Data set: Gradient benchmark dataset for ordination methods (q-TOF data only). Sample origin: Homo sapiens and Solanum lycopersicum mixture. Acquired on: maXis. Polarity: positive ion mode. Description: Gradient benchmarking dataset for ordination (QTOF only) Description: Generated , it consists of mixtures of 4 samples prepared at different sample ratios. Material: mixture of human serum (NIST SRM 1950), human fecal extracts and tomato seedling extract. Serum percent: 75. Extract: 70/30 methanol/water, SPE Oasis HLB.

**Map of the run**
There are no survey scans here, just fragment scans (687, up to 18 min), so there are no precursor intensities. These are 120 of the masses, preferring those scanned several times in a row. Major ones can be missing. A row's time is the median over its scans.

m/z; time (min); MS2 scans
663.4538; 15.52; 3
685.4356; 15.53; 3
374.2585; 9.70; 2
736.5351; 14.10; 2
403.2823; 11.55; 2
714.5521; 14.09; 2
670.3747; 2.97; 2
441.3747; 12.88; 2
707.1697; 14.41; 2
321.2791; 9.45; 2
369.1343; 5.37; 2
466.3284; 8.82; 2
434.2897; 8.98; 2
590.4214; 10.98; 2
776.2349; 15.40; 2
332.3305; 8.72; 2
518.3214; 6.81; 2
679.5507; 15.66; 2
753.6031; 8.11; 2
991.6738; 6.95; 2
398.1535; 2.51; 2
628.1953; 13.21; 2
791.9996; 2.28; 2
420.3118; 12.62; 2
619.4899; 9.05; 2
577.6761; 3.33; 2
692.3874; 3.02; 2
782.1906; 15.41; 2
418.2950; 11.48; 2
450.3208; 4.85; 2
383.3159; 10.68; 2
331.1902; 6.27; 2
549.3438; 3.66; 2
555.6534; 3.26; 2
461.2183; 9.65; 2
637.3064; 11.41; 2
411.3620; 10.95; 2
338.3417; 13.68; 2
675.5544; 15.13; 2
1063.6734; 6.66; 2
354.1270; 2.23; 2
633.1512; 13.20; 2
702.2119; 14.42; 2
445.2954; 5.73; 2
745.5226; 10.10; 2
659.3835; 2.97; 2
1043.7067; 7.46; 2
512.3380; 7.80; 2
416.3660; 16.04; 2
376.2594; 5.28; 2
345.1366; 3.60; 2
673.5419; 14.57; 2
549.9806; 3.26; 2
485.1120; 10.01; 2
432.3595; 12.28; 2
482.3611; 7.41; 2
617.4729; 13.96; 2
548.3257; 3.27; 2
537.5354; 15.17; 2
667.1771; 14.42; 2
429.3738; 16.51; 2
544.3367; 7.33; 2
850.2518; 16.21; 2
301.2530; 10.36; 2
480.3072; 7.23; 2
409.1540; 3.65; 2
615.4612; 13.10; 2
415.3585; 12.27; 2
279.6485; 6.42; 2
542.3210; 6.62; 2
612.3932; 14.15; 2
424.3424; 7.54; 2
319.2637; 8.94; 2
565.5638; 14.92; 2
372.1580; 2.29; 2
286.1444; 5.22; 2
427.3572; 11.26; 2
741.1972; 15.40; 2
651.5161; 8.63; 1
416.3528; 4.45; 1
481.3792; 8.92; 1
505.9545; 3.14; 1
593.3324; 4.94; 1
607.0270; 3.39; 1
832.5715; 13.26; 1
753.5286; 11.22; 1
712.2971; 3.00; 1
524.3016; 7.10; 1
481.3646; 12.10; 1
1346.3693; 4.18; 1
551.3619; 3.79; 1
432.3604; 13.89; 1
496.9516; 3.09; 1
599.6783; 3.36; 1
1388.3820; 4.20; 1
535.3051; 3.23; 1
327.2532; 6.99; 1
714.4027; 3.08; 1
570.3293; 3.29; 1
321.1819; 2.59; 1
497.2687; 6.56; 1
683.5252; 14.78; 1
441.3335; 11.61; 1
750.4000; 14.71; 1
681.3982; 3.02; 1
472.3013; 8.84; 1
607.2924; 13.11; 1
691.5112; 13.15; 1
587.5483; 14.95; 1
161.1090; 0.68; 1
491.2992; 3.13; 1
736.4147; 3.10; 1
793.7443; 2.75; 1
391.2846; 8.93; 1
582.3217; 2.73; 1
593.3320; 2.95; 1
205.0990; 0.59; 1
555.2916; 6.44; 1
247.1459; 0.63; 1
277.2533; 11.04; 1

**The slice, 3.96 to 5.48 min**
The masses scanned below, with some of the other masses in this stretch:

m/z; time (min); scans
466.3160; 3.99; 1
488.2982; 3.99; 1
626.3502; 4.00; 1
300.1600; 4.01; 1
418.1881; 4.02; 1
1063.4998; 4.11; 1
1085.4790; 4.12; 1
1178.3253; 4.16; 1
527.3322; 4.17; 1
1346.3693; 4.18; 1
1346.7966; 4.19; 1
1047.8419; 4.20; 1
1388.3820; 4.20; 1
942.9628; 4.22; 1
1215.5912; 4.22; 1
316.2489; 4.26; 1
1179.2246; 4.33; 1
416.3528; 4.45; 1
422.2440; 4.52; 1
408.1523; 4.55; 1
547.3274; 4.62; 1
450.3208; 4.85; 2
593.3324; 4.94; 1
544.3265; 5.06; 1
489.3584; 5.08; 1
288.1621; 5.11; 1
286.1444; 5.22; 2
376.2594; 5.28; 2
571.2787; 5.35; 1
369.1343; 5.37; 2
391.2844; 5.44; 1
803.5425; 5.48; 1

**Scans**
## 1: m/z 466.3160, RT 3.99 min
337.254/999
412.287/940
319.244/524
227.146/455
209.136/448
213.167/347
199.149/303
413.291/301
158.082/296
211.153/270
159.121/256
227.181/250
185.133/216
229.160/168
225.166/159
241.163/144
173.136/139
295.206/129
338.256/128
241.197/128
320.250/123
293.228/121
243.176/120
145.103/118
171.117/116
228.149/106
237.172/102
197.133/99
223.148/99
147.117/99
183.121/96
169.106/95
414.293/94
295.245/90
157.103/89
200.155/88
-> [M+H]+ of C26H43NO6. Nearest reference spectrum glycocholic acid, CC(CCC(=O)NCC(=O)O)C1CCC2C3C(O)CC4CC(O)CCC4(C)C3CC(O)C12C; the fit is partial, so an isomer is as likely.
Peaks:
- 145.103 = C11H13+
- 147.117 = C11H15+
- 157.103 = C12H13+
- 158.082 = C7H12NO3+
- 171.117 = C13H15+
- 185.133 = C14H17+
- 197.133 = C15H17+
- 199.149 = C15H19+
- 225.166 = C17H21+
- 227.146 = C16H19O+
- 227.181 = C17H23+
- 229.160 = C16H21O+
- 241.197 = C18H25+
- 319.244 = C24H31+
- 337.254 = C24H33O+
- 412.287 = C26H38NO3+ loss of 3 H2O

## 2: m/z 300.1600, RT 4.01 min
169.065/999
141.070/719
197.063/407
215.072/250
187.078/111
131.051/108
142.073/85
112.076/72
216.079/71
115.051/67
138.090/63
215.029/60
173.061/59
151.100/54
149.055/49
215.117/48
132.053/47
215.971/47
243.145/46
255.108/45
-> Composition C18H22NO3+; not identified further. (p = 1.00).
Peaks:
- 112.076 = C6H10NO+
- 141.070 = C11H9+
- 169.065 = C12H9O+
- 173.061 = C11H9O2+
- 187.078 = C12H11O2+
- 215.072 = C13H11O3+ loss of C5H11N

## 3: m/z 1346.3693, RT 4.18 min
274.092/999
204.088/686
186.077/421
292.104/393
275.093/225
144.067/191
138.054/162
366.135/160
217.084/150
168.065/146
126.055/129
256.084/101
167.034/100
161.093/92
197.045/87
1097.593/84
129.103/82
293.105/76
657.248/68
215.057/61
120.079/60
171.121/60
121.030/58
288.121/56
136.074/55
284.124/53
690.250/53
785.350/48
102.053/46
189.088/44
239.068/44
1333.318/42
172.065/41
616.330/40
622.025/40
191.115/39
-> Low-mass fragments fit 144.067 C6H10NO3+, 129.103 C6H13N2O+. No confident formula. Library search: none.

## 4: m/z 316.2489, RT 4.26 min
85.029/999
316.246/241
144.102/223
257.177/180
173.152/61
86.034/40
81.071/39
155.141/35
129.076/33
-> Lipid: CAR 10:0 (C17H33NO4, [M+H]+).
Peaks:
- 85.029 = C4H5O2+
- 144.102 = C7H14NO2+
- 257.177 = C14H25O4+ loss of C3H9N
- 316.246 = C17H34NO4+ (precursor)

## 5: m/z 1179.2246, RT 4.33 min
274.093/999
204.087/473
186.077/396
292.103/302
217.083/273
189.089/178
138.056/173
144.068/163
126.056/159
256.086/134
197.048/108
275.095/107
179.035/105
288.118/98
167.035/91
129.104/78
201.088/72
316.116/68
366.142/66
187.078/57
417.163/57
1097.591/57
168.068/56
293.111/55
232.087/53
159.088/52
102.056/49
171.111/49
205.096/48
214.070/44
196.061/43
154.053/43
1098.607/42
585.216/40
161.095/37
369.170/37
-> Low-mass fragments fit 129.104 C6H13N2O+, 126.056 C6H8NO2+. No confident formula. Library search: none.

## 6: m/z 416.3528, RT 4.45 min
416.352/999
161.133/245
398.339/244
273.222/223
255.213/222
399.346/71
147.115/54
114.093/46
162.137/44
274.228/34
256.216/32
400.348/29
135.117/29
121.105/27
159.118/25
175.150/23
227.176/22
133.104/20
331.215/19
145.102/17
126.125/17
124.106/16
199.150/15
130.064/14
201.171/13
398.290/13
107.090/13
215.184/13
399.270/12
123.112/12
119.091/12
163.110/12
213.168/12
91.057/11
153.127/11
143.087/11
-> [M+H]+ of C27H45NO2: Tomatidine, CC1CCC2(NC1)OC1CC3C4CCC5CC(O)CCC5(C)C4CCC3(C)C1C2C, or an isomer much like it. (p = 0.96).
Ranked candidates for C27H45NO2 [M+H]+:
- Tomatidine, CC1CCC2(NC1)OC1CC3C4CCC5CC(O)CCC5(C)C4CCC3(C)C1C2C, p=0.46
- not listed, p=0.54
Peaks:
- 114.093 = C6H12NO+
- 135.117 = C10H15+
- 143.087 = C11H11+
- 145.102 = C11H13+
- 159.118 = C12H15+
- 161.133 = C12H17+
- 175.150 = C13H19+
- 199.150 = C15H19+
- 255.213 = C19H27+
- 273.222 = C19H29O+
- 416.352 = C27H46NO2+ (precursor)

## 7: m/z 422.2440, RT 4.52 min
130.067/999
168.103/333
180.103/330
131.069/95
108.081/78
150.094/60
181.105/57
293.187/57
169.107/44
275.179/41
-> Likely formula C25H31N3O3 ([M+H]+, ion C25H32N3O3+). (p = 0.90).
Peaks:
- 108.081 = C7H10N+
- 130.067 = C9H8N+
- 168.103 = C9H14NO2+
- 180.103 = C10H14NO2+
- 275.179 = C21H23+
- 293.187 = C16H25N2O3+

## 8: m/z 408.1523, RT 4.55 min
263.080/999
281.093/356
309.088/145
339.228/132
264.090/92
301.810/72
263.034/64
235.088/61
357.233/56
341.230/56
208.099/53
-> Likely formula C22H21N3O5 ([M+H]+, ion C22H22N3O5+). (p = 0.92).
Ranked candidates for C22H21N3O5 [M+H]+:
- CC(C)C(NC(=O)c1cc2c([nH]c3ccccc32)c(-c2ccc(CO)o2)n1)C(=O)O (in silico), p=0.23
- not listed, p=0.77
Peaks:
- 208.099 = C11H14NO3+
- 235.088 = C15H11N2O+
- 263.080 = C13H13NO5+•
- 281.093 = C16H13N2O3+
- 309.088 = C17H13N2O4+ loss of C5H9NO

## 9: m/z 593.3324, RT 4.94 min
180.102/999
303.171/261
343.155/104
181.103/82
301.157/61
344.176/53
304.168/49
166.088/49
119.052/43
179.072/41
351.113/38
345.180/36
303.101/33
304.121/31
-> Likely formula C33H44N4O6 ([M+H]+, ion C33H45N4O6+). (p = 0.94). Class: Tetrapyrroles and derivatives.
Ranked candidates for C33H44N4O6 [M+H]+:
- Urobilinogen, CCC1=C(C)C(Cc2[nH]c(Cc3[nH]c(CC4NC(=O)C(C)=C4CC)c(C)c3CCC(=O)O)c(CCC(=O)O)c2C)NC1=O, p=0.60
- CCC1=C(C)C(Cc2[nH]c(Cc3[nH]c(CC4NC(=O)C(CC)=C4C)c(C)c3CCC(=O)O)c(CCC(=O)O)c2C)NC1=O, p=0.06
- not listed, p=0.34
Peaks:
- 166.088 = C9H12NO2+
- 179.072 = C10H11O3+
- 180.102 = C10H14NO2+
- 301.157 = C17H21N2O3+
- 303.171 = C17H23N2O3+
- 304.168 = C16H22N3O3+
- 344.176 = C22H22N3O+

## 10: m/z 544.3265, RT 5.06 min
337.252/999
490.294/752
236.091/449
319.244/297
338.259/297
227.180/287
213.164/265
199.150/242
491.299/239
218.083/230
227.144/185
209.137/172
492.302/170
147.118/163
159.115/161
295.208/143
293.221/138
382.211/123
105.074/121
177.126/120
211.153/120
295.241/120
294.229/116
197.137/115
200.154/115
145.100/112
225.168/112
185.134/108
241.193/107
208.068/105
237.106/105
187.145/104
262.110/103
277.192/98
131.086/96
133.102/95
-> Likely formula C31H45NO7 ([M+H]+, ion C31H46NO7+). (p = 0.93). Class: Steroids and steroid derivatives.
Ranked candidates for C31H45NO7 [M+H]+:
- CC(CCC(=O)Nc1ccc(O)c(C(=O)O)c1)C1CCC2C3C(O)CC4CC(O)CCC4(C)C3CC(O)C12C (in silico), p=0.19
- not listed, p=0.81
Peaks:
- 131.086 = C10H11+
- 133.102 = C10H13+
- 147.118 = C11H15+
- 185.134 = C14H17+
- 199.150 = C15H19+
- 213.164 = C16H21+
- 218.083 = C12H12NO3+
- 227.144 = C16H19O+
- 227.180 = C17H23+
- 262.110 = C14H16NO4+
- 294.229 = C14H32NO5+
- 295.208 = C21H27O+
- 319.244 = C24H31+
- 337.252 = C24H33O+
- 490.294 = C28H42O7+•
- 492.302 = C27H42NO7+ loss of C4H4

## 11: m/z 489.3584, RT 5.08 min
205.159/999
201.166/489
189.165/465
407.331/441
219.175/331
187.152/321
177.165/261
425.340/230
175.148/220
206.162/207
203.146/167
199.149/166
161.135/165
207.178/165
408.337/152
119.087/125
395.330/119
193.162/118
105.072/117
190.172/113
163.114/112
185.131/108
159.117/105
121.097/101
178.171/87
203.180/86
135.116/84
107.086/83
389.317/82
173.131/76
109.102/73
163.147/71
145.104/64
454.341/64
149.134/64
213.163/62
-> Level 3: C30H48O5 | [M+H]+ | euscaphic acid or isomer | CC1CCC2(C(=O)O)CCC3(C)C(=CCC4C5(C)CC(O)C(O)C(C)(C)C5CCC43C)C2C1(C)O Alternative with the same formula: arjunic acid (CC1(C)CCC2(C(=O)O)CCC3(C)C(=CCC4C5(C)CC(O)C(O)C(C)(C)C5CCC43C)C2C1O).
Peaks:
- 107.086 = C8H11+
- 109.102 = C8H13+
- 119.087 = C9H11+
- 149.134 = C11H17+
- 159.117 = C12H15+
- 175.148 = C13H19+
- 177.165 = C13H21+
- 189.165 = C14H21+
- 199.149 = C15H19+
- 201.166 = C15H21+
- 205.159 = C14H21O+
- 219.175 = C15H23O+
- 407.331 = C29H43O+

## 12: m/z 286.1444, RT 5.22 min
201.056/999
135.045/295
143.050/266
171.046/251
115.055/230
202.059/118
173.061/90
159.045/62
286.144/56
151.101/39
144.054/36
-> [M+H]+ of Piperine (C17H19NO3); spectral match. c1cc(C=CC=CC(=O)N2CCCCC2)cc2c1OCO2.
Peaks:
- 115.055 = C9H7+
- 135.045 = C8H7O2+
- 143.050 = C10H7O+
- 159.045 = C10H7O2+
- 171.046 = C11H7O2+
- 173.061 = C11H9O2+ (piece *C=CC=Cc1ccc2c(c1)OCO2)
- 201.056 = C12H9O3+ (piece *C(=O)C=CC=Cc1ccc2c(c1)OCO2)
- 286.144 = C17H20NO3+ (precursor)

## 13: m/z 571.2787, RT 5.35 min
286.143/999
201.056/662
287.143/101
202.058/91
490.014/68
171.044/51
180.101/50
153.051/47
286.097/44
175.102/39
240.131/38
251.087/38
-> Composition C34H39N2O6+; not identified further. (p = 1.00).
Peaks:
- 153.051 = C3H9N2O5+
- 171.044 = C11H7O2+
- 201.056 = C12H9O3+
- 287.143 = C21H19O+

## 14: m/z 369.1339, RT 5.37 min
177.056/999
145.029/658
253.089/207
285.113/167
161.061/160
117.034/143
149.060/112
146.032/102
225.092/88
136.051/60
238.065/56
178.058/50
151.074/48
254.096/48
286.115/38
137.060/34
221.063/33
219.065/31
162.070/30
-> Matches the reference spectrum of curcumin. Formula C21H20O6, ion [M+H]+, structure COc1cc(C=CC(=O)CC(=O)C=Cc2ccc(O)c(OC)c2)ccc1O. Ambiguous: COc1ccc(C=CC(=O)CC(=O)C=Cc2cccc(O)c2OC)cc1O fits too.
Peaks:
- 117.034 = C8H5O+
- 137.060 = C8H9O2+
- 145.029 = C9H5O2+
- 149.060 = C9H9O2+
- 161.061 = C10H9O2+
- 177.056 = C10H9O3+
- 219.065 = C12H11O4+
- 225.092 = C15H13O2+
- 253.089 = C16H13O3+
- 285.113 = C17H17O4+ loss of C4H4O2

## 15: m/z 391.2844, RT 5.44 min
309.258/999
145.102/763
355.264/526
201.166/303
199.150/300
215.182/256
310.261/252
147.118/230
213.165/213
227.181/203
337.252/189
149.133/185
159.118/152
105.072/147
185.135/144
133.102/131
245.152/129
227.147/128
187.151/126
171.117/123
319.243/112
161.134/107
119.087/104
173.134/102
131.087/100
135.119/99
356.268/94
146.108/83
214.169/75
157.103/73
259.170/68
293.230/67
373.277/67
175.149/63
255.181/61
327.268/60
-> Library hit: 12-Ketolithocholic acid; C24H38O4; [M+H]+; CC(CCC(=O)O)C1CCC2C3CCC4CC(O)CCC4(C)C3CC(=O)C12C.
Peaks:
- 119.087 = C9H11+
- 131.087 = C10H11+
- 133.102 = C10H13+
- 145.102 = C11H13+
- 147.118 = C11H15+
- 149.133 = C11H17+
- 157.103 = C12H13+
- 159.118 = C12H15+
- 161.134 = C12H17+
- 171.117 = C13H15+
- 173.134 = C13H17+
- 175.149 = C13H19+
- 185.135 = C14H17+
- 199.150 = C15H19+
- 201.166 = C15H21+
- 213.165 = C16H21+
- 215.182 = C16H23+
- 227.181 = C17H23+
- 259.170 = C17H23O2+
- 309.258 = C23H33+
- 319.243 = C24H31+
- 327.268 = C23H35O+ loss of CH2O2 + H2O
- 337.252 = C24H33O+ loss of 3 H2O
- 355.264 = C24H35O2+ loss of 2 H2O
- 373.277 = C24H37O3+ loss of H2O

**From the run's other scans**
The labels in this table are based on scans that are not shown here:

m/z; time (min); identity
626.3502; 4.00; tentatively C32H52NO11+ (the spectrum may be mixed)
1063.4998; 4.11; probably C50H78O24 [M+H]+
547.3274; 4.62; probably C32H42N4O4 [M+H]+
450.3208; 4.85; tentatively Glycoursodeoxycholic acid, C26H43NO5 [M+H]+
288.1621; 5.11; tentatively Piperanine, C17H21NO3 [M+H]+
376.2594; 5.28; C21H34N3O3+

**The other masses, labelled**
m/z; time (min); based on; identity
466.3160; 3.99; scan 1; tentatively glycocholic acid or an isomer, C26H43NO6 [M+H]+
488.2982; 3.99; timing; probably [M+Na]+ of the molecule that gives 466.3160 (tentatively glycocholic acid or an isomer)
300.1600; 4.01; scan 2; C18H22NO3+
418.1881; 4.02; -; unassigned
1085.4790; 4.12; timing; probably [M+Na]+ of the molecule that gives 1063.4998 (C50H78O24)
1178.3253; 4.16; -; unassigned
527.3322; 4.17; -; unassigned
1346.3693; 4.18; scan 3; unassigned
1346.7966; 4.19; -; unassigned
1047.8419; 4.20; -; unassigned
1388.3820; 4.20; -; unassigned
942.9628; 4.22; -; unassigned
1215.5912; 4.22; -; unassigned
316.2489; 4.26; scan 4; CAR 10:0, C17H33NO4 [M+H]+
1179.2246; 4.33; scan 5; unassigned
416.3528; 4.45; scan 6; Tomatidine or an isomer, C27H45NO2 [M+H]+
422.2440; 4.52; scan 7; probably C25H31N3O3 [M+H]+
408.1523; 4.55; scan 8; probably C22H21N3O5 [M+H]+
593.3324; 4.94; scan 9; probably C33H44N4O6 [M+H]+
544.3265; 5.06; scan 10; probably C31H45NO7 [M+H]+
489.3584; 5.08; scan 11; tentatively euscaphic acid or an isomer, C30H48O5 [M+H]+
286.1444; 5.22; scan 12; putatively Piperine, C17H19NO3 [M+H]+
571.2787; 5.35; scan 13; C34H39N2O6+
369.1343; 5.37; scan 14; putatively curcumin or an isomer, C21H20O6 [M+H]+
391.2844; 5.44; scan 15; putatively 12-Ketolithocholic acid, C24H38O4 [M+H]+
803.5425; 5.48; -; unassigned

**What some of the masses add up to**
- At 3.99 min, 2 masses probably come from one molecule, tentatively glycocholic acid or an isomer (C26H43NO6): 466.3160 [M+H]+ and 488.2982 [M+Na]+.
- At 4.11 min, 2 masses probably come from one molecule, C50H78O24: 1063.4998 [M+H]+ and 1085.4790 [M+Na]+.